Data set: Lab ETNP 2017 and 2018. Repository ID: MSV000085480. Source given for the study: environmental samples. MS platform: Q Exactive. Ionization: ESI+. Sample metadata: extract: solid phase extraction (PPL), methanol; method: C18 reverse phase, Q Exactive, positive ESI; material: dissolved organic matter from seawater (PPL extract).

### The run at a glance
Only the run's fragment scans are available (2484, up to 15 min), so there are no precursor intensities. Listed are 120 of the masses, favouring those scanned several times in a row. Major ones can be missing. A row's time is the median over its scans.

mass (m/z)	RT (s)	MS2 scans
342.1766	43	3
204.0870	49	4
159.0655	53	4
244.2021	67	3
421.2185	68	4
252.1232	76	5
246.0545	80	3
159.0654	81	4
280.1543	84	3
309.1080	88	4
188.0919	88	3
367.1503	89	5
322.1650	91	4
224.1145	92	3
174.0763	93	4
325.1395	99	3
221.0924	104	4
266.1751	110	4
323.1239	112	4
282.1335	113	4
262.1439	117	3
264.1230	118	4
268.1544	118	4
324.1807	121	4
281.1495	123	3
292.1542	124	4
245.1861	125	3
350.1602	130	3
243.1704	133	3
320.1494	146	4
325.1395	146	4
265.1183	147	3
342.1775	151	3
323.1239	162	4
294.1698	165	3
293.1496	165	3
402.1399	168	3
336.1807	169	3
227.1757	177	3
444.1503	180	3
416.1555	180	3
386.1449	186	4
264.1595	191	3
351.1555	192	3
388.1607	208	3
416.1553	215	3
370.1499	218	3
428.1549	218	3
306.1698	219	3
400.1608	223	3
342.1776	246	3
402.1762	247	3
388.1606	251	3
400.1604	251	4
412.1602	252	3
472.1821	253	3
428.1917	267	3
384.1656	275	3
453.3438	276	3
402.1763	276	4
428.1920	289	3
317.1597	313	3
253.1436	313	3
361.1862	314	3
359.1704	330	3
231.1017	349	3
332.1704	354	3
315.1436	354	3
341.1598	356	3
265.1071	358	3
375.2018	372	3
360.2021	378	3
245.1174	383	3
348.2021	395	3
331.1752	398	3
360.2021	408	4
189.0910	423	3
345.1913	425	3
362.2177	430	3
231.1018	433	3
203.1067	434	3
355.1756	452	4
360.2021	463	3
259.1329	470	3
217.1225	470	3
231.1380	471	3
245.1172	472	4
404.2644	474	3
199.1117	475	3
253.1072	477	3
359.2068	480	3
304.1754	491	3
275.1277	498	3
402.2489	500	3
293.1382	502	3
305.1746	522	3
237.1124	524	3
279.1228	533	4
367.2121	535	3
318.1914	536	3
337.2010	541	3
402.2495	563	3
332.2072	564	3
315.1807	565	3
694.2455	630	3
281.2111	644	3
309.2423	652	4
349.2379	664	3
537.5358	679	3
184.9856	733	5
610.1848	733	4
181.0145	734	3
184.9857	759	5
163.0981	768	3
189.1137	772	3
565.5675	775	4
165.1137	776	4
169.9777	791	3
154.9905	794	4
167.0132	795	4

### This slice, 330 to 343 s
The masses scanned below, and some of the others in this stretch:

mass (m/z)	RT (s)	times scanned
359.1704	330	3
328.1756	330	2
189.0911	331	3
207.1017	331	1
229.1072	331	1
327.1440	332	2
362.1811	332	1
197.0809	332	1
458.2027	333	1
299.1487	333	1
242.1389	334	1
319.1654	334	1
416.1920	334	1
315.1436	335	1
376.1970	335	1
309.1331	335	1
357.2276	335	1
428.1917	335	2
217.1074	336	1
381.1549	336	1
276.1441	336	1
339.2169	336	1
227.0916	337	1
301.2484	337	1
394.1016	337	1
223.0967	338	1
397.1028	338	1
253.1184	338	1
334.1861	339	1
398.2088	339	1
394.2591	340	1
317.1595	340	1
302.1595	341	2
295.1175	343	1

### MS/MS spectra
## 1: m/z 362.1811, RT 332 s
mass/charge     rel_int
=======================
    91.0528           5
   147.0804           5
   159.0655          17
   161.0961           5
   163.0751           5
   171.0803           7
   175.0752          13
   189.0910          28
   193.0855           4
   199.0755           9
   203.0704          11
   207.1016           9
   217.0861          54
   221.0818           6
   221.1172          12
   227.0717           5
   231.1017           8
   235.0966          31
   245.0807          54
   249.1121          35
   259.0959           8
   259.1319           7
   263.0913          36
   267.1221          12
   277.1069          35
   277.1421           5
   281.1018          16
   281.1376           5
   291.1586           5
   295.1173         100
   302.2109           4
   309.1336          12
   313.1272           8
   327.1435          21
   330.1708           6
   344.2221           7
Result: Ion C16H28NO8+, likely [M+NH4]+ of C16H24O8; structure open.
Annotated peaks: 147.0804 C10H11O+; 159.0655 C7H11O4+; 161.0961 C11H13O+; 163.0751 C10H11O2+; 171.0803 C12H11O+; 175.0752 C11H11O2+; 189.0910 C12H13O2+; 193.0855 C11H13O3+; 199.0755 C13H11O2+; 217.0861 C13H13O3+; 221.1172 C13H17O3+; 231.1017 C14H15O3+; 235.0966 C13H15O4+; 245.0807 C14H13O4+; 249.1121 C14H17O4+; 259.0959 C15H15O4+; 263.0913 C14H15O5+; 267.1221 C14H19O5+; 277.1069 C15H17O5+; 281.1018 C14H17O6+; 281.1376 C15H21O5+; 295.1173 C15H19O6+; 309.1336 C16H21O6+; 313.1272 C15H21O7+; 327.1435 C16H23O7+

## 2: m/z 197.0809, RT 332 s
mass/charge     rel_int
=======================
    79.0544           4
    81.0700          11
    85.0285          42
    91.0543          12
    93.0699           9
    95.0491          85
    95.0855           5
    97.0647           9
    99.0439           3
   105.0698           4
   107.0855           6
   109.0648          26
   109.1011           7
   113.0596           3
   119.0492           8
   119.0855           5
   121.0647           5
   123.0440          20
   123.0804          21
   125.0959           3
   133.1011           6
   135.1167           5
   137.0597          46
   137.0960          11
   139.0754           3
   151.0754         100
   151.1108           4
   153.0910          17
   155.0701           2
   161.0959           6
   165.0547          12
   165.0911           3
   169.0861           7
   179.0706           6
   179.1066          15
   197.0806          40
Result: Composition C10H13O4+; not identified further.
Annotated peaks: 79.0544 C6H7+; 81.0700 C6H9+; 85.0285 C4H5O2+; 91.0543 C7H7+; 93.0699 C7H9+; 95.0491 C6H7O+; 95.0855 C7H11+; 97.0647 C6H9O+; 107.0855 C8H11+; 109.0648 C7H9O+; 109.1011 C8H13+; 119.0492 C8H7O+; 119.0855 C9H11+; 121.0647 C8H9O+; 123.0440 C7H7O2+; 123.0804 C8H11O+; 137.0597 C8H9O2+; 151.0754 C9H11O2+; 153.0910 C9H13O2+; 165.0547 C9H9O3+; 169.0861 C9H13O3+; 179.0706 C10H11O3+; 197.0806 C10H13O4+ precursor

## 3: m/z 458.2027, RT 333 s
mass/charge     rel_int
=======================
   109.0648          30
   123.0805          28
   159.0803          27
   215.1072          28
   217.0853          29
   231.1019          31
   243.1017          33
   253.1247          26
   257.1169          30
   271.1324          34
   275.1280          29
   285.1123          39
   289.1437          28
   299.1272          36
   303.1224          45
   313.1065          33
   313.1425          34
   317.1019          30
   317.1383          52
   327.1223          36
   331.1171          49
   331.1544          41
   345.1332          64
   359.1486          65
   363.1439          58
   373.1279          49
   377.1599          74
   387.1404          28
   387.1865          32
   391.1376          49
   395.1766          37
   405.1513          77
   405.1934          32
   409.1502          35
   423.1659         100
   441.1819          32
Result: Ion C21H32NO10+, likely [M+NH4]+ of C21H28O10; structure open.
Annotated peaks: 109.0648 C7H9O+; 123.0805 C8H11O+; 159.0803 C11H11O+; 215.1072 C14H15O2+; 217.0853 C13H13O3+; 231.1019 C14H15O3+; 243.1017 C15H15O3+; 275.1280 C16H19O4+; 289.1437 C17H21O4+; 299.1272 C18H19O4+; 313.1065 C18H17O5+; 313.1425 C19H21O4+; 317.1383 C18H21O5+; 327.1223 C19H19O5+; 331.1171 C18H19O6+; 331.1544 C19H23O5+; 345.1332 C19H21O6+; 359.1486 C20H23O6+; 363.1439 C19H23O7+; 373.1279 C20H21O7+; 377.1599 C20H25O7+; 391.1376 C20H23O8+; 409.1502 C20H25O9+; 423.1659 C21H27O9+

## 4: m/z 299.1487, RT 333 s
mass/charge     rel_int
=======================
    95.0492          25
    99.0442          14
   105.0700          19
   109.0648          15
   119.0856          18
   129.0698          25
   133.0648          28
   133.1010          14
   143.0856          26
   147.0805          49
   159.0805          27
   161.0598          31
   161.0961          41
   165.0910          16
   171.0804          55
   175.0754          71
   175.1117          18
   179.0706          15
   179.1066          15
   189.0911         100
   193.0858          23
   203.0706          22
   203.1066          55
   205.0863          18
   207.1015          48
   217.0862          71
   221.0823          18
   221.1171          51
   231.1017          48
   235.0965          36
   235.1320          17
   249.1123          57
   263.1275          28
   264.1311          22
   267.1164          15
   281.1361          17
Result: Ion C15H23O6+, likely [M+H]+ of C15H22O6; structure open.
Annotated peaks: 95.0492 C6H7O+; 99.0442 C5H7O2+; 105.0700 C8H9+; 109.0648 C7H9O+; 119.0856 C9H11+; 129.0698 C10H9+; 133.0648 C9H9O+; 133.1010 C10H13+; 143.0856 C11H11+; 147.0805 C10H11O+; 159.0805 C11H11O+; 161.0598 C10H9O2+; 161.0961 C11H13O+; 165.0910 C10H13O2+; 171.0804 C12H11O+; 175.1117 C12H15O+; 179.0706 C10H11O3+; 179.1066 C11H15O2+; 189.0911 C12H13O2+; 193.0858 C11H13O3+; 203.0706 C12H11O3+; 203.1066 C13H15O2+; 205.0863 C12H13O3+; 207.1015 C12H15O3+; 217.0862 C13H13O3+; 221.1171 C13H17O3+; 231.1017 C14H15O3+; 235.0965 C13H15O4+; 235.1320 C14H19O3+; 249.1123 C14H17O4+; 263.1275 C15H19O4+

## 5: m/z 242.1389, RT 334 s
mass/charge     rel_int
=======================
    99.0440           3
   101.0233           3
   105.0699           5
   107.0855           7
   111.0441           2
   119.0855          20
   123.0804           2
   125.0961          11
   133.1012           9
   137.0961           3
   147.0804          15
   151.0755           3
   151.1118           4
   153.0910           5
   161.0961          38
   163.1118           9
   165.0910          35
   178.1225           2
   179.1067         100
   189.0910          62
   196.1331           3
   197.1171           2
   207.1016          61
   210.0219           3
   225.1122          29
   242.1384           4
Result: Composition C12H20NO4+; not identified further.
Annotated peaks: 105.0699 C8H9+; 107.0855 C8H11+; 119.0855 C9H11+; 125.0961 C8H13O+; 133.1012 C10H13+; 147.0804 C10H11O+; 153.0910 C9H13O2+; 161.0961 C11H13O+; 163.1118 C11H15O+; 165.0910 C10H13O2+; 179.1067 C11H15O2+; 189.0910 C12H13O2+; 207.1016 C12H15O3+; 225.1122 C12H17O4+; 242.1384 C12H20NO4+ precursor

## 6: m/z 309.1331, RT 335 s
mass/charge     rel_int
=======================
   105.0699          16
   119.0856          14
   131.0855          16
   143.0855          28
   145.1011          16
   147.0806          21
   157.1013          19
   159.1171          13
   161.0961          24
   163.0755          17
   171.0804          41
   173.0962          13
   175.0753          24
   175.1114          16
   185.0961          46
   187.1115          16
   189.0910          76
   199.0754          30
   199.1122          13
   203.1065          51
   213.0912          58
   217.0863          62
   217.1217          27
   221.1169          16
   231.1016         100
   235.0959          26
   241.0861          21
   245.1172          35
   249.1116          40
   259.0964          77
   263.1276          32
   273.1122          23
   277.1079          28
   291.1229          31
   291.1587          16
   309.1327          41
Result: Appears at about the same time as scan 1, and together they fit one molecule, C16H24O8, as [M+NH4]+ there and [M+H-2H2O]+ here. So this ion is probably C16H21O6+.
Annotated peaks: 105.0699 C8H9+; 119.0856 C9H11+; 131.0855 C10H11+; 143.0855 C11H11+; 145.1011 C11H13+; 147.0806 C10H11O+; 157.1013 C12H13+; 159.1171 C12H15+; 161.0961 C11H13O+; 163.0755 C10H11O2+; 171.0804 C12H11O+; 173.0962 C12H13O+; 175.0753 C11H11O2+; 175.1114 C12H15O+; 185.0961 C13H13O+; 187.1115 C13H15O+; 189.0910 C12H13O2+; 199.0754 C13H11O2+; 199.1122 C14H15O+; 203.1065 C13H15O2+; 213.0912 C14H13O2+; 217.0863 C13H13O3+; 217.1217 C14H17O2+; 221.1169 C13H17O3+; 231.1016 C14H15O3+; 235.0959 C13H15O4+; 241.0861 C15H13O3+; 245.1172 C15H17O3+; 249.1116 C14H17O4+; 259.0964 C15H15O4+; 263.1276 C15H19O4+; 273.1122 C16H17O4+; 277.1079 C15H17O5+; 291.1229 C16H19O5+; 309.1327 C16H21O6+ precursor

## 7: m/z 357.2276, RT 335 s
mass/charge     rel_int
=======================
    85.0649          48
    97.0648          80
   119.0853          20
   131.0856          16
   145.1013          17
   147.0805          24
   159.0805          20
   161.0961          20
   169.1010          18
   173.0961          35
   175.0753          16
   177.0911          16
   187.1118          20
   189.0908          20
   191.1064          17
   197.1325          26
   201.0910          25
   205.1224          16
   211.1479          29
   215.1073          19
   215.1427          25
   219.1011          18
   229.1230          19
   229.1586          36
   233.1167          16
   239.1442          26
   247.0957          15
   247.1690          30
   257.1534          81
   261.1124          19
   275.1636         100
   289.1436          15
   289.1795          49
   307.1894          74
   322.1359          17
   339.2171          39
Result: Ion C19H33O6+, likely [M+H]+ of C19H32O6; structure open.
Annotated peaks: 85.0649 C5H9O+; 97.0648 C6H9O+; 119.0853 C9H11+; 131.0856 C10H11+; 145.1013 C11H13+; 147.0805 C10H11O+; 159.0805 C11H11O+; 161.0961 C11H13O+; 169.1010 C13H13+; 173.0961 C12H13O+; 175.0753 C11H11O2+; 177.0911 C11H13O2+; 187.1118 C13H15O+; 189.0908 C12H13O2+; 191.1064 C12H15O2+; 211.1479 C16H19+; 229.1586 C16H21O+; 247.1690 C16H23O2+; 257.1534 C17H21O2+; 275.1636 C17H23O3+; 289.1795 C18H25O3+; 307.1894 C18H27O4+; 339.2171 C19H31O5+

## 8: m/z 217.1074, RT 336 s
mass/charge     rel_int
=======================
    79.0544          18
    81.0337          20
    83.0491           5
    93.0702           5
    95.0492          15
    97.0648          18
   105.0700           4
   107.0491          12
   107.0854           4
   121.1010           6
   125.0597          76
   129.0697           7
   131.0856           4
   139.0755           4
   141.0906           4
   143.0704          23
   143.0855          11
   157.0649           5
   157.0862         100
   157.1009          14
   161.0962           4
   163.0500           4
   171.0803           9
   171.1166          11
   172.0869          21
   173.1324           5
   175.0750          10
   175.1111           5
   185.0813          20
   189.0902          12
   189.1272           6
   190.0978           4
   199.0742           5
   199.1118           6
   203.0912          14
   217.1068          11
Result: Ion C10H17O5+, likely [M+H]+ of C10H16O5; structure open.
Annotated peaks: 79.0544 C6H7+; 81.0337 C5H5O+; 83.0491 C5H7O+; 93.0702 C7H9+; 95.0492 C6H7O+; 97.0648 C6H9O+; 107.0491 C7H7O+; 107.0854 C8H11+; 121.1010 C9H13+; 125.0597 C7H9O2+; 139.0755 C8H11O2+; 141.0906 C8H13O2+; 143.0704 C7H11O3+; 157.0862 C8H13O3+; 185.0813 C9H13O4+; 203.0912 C9H15O5+; 217.1068 C10H17O5+ precursor

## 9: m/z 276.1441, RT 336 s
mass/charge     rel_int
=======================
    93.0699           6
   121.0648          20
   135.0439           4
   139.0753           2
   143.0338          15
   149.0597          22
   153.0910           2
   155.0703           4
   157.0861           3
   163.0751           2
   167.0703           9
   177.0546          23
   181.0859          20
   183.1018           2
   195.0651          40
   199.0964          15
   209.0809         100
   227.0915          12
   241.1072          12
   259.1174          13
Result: Ion C12H22NO6+, likely [M+NH4]+ of C12H18O6; structure open.
Annotated peaks: 93.0699 C7H9+; 121.0648 C8H9O+; 143.0338 C6H7O4+; 149.0597 C9H9O2+; 167.0703 C9H11O3+; 177.0546 C10H9O3+; 181.0859 C10H13O3+; 195.0651 C10H11O4+; 199.0964 C10H15O4+; 209.0809 C11H13O4+; 227.0915 C11H15O5+; 241.1072 C12H17O5+; 259.1174 C12H19O6+

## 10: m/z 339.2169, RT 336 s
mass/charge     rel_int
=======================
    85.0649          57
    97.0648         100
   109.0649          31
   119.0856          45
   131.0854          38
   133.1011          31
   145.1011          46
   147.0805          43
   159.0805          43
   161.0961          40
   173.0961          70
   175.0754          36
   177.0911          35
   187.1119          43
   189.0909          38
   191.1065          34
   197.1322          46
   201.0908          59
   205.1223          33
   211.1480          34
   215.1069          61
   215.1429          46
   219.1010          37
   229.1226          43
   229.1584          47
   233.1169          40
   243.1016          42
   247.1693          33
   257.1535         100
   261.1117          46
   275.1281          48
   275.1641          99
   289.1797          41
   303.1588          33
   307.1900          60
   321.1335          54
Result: Elutes with scan 7, and together they fit one molecule, C19H32O6, as [M+H]+ there and [M+H-H2O]+ here. The ion is then C19H31O5+.
Annotated peaks: 85.0649 C5H9O+; 97.0648 C6H9O+; 109.0649 C7H9O+; 119.0856 C9H11+; 131.0854 C10H11+; 133.1011 C10H13+; 145.1011 C11H13+; 147.0805 C10H11O+; 159.0805 C11H11O+; 161.0961 C11H13O+; 173.0961 C12H13O+; 175.0754 C11H11O2+; 177.0911 C11H13O2+; 191.1065 C12H15O2+; 205.1223 C13H17O2+; 211.1480 C16H19+; 229.1584 C16H21O+; 247.1693 C16H23O2+; 257.1535 C17H21O2+; 275.1641 C17H23O3+; 289.1797 C18H25O3+; 307.1900 C18H27O4+

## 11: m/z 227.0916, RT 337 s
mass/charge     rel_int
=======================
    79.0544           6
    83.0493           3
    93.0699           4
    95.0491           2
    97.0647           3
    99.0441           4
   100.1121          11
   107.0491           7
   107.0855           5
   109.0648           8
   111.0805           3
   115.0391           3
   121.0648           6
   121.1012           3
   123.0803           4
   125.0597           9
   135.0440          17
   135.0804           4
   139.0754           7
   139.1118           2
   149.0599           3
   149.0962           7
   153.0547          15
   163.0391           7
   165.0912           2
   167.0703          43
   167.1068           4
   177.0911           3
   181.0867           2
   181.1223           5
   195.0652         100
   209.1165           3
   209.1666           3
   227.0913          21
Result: Composition C11H15O5+; not identified further.
Annotated peaks: 79.0544 C6H7+; 93.0699 C7H9+; 99.0441 C5H7O2+; 107.0491 C7H7O+; 107.0855 C8H11+; 109.0648 C7H9O+; 121.0648 C8H9O+; 125.0597 C7H9O2+; 135.0440 C8H7O2+; 135.0804 C9H11O+; 139.0754 C8H11O2+; 149.0962 C10H13O+; 153.0547 C8H9O3+; 163.0391 C9H7O3+; 167.0703 C9H11O3+; 195.0652 C10H11O4+; 227.0913 C11H15O5+ precursor

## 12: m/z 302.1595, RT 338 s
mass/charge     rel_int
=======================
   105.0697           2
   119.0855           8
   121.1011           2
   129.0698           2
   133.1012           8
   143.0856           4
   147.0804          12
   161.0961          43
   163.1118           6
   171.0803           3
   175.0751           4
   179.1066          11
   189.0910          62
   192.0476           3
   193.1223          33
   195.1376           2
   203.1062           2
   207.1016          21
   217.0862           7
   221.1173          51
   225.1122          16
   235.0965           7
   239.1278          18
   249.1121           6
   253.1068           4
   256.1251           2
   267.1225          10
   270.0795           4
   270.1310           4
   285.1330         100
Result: Ion C14H24NO6+, likely [M+NH4]+ of C14H20O6; structure open.
Annotated peaks: 119.0855 C9H11+; 133.1012 C10H13+; 147.0804 C10H11O+; 161.0961 C11H13O+; 163.1118 C11H15O+; 179.1066 C11H15O2+; 189.0910 C12H13O2+; 193.1223 C12H17O2+; 207.1016 C12H15O3+; 217.0862 C13H13O3+; 221.1173 C13H17O3+; 225.1122 C12H17O4+; 235.0965 C13H15O4+; 239.1278 C13H19O4+; 249.1121 C14H17O4+; 267.1225 C14H19O5+; 285.1330 C14H21O6+

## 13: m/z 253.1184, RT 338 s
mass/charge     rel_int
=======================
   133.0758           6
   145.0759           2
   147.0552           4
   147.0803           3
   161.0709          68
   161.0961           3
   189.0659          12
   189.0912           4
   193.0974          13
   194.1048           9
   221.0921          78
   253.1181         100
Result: Composition C12H17N2O4+; not identified further.
Annotated peaks: 133.0758 C8H9N2+; 147.0552 C8H7N2O+; 147.0803 C10H11O+; 161.0709 C9H9N2O+; 161.0961 C11H13O+; 189.0659 C10H9N2O2+; 193.0974 C10H13N2O2+; 194.1048 C10H14N2O2+•; 221.0921 C11H13N2O3+; 253.1181 C12H17N2O4+ precursor

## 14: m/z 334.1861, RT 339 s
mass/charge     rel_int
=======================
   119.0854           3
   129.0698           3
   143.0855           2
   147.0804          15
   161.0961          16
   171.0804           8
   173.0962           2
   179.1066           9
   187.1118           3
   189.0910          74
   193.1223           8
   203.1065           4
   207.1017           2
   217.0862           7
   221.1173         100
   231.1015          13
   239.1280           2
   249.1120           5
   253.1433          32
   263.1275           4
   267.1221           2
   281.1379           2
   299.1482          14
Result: Composition C15H28NO7+; not identified further.
Annotated peaks: 147.0804 C10H11O+; 161.0961 C11H13O+; 171.0804 C12H11O+; 179.1066 C11H15O2+; 189.0910 C12H13O2+; 193.1223 C12H17O2+; 217.0862 C13H13O3+; 221.1173 C13H17O3+; 231.1015 C14H15O3+; 249.1120 C14H17O4+; 253.1433 C14H21O4+; 299.1482 C15H23O6+

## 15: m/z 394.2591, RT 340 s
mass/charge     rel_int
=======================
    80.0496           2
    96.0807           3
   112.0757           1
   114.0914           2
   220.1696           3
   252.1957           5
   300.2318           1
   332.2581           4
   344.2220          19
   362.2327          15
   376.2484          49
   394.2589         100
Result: Composition C22H36NO5+; not identified further.
Annotated peaks: 80.0496 C5H6N+; 96.0807 C6H10N+; 220.1696 C14H22NO+; 252.1957 C15H26NO2+; 332.2581 C21H34NO2+; 344.2220 C21H30NO3+; 362.2327 C21H32NO4+; 376.2484 C22H34NO4+; 394.2589 C22H36NO5+ precursor

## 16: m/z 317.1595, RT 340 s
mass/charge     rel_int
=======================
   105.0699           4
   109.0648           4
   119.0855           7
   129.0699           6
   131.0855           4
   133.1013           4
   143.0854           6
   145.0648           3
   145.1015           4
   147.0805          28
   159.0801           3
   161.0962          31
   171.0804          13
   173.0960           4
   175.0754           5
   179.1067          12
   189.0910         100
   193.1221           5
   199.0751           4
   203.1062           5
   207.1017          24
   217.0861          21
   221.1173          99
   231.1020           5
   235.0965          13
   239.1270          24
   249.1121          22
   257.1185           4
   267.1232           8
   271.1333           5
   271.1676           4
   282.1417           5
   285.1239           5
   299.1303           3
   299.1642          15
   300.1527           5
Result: Ion C15H25O7+, likely [M+H]+ of C15H24O7; structure open.
Annotated peaks: 105.0699 C8H9+; 119.0855 C9H11+; 129.0699 C10H9+; 133.1013 C10H13+; 143.0854 C11H11+; 147.0805 C10H11O+; 161.0962 C11H13O+; 171.0804 C12H11O+; 179.1067 C11H15O2+; 189.0910 C12H13O2+; 193.1221 C12H17O2+; 203.1062 C13H15O2+; 207.1017 C12H15O3+; 217.0861 C13H13O3+; 221.1173 C13H17O3+; 231.1020 C14H15O3+; 235.0965 C13H15O4+; 239.1270 C13H19O4+; 249.1121 C14H17O4+; 267.1232 C14H19O5+

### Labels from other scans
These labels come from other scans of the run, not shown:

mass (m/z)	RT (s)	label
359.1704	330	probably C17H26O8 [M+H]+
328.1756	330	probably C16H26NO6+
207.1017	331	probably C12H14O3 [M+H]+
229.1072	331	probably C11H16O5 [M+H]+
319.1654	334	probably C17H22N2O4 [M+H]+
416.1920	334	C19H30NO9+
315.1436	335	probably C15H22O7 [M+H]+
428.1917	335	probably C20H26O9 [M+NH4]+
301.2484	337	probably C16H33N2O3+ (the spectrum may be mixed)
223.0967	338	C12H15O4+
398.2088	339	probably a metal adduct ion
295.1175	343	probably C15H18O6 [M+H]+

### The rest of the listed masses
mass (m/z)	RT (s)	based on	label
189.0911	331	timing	probably [M+H-H2O]+ of the molecule that gives 207.1017 (C12H14O3)
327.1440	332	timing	probably [M+H-H2O]+ of the molecule that gives 362.1811 (C16H24O8)
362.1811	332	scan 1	probably C16H24O8 [M+NH4]+
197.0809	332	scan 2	C10H13O4+
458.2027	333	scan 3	probably C21H28O10 [M+NH4]+
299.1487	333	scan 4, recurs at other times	probably C15H22O6 [M+H]+ (perhaps background, or a peak's tail)
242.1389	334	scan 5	C12H20NO4+
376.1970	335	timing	probably [M+NH4]+ of the molecule that gives 359.1704 (C17H26O8)
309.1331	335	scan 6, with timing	probably [M+H-2H2O]+ of the molecule that gives 362.1811 (C16H24O8)
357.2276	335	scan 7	probably C19H32O6 [M+H]+
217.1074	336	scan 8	probably C10H16O5 [M+H]+
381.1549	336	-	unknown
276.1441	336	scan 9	probably C12H18O6 [M+NH4]+
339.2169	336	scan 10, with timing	probably [M+H-H2O]+ of the molecule that gives 357.2276 (C19H32O6)
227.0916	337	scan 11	C11H15O5+
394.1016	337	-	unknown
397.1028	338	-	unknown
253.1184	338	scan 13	C12H17N2O4+
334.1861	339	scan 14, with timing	probably [M+NH4]+ of the molecule that gives 317.1595 (C15H24O7)
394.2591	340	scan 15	C22H36NO5+
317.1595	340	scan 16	probably C15H24O7 [M+H]+
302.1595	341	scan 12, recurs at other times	probably C14H20O6 [M+NH4]+ (perhaps background, or a peak's tail)

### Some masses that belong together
- At 330 s, 2 masses probably come from one molecule, C17H26O8: 359.1704 [M+H]+ and 376.1970 [M+NH4]+.
- At 331 s, 2 masses probably come from one molecule, C12H14O3: 207.1017 [M+H]+ and 189.0911 [M+H-H2O]+.
- At 332 s, 3 masses probably come from one molecule, C16H24O8: 362.1811 [M+NH4]+, 327.1440 [M+H-H2O]+ and 309.1331 [M+H-2H2O]+.
- At 335 s, 2 masses probably come from one molecule, C19H32O6: 357.2276 [M+H]+ and 339.2169 [M+H-H2O]+.
- At 340 s, 2 masses probably come from one molecule, C15H24O7: 317.1595 [M+H]+ and 334.1861 [M+NH4]+.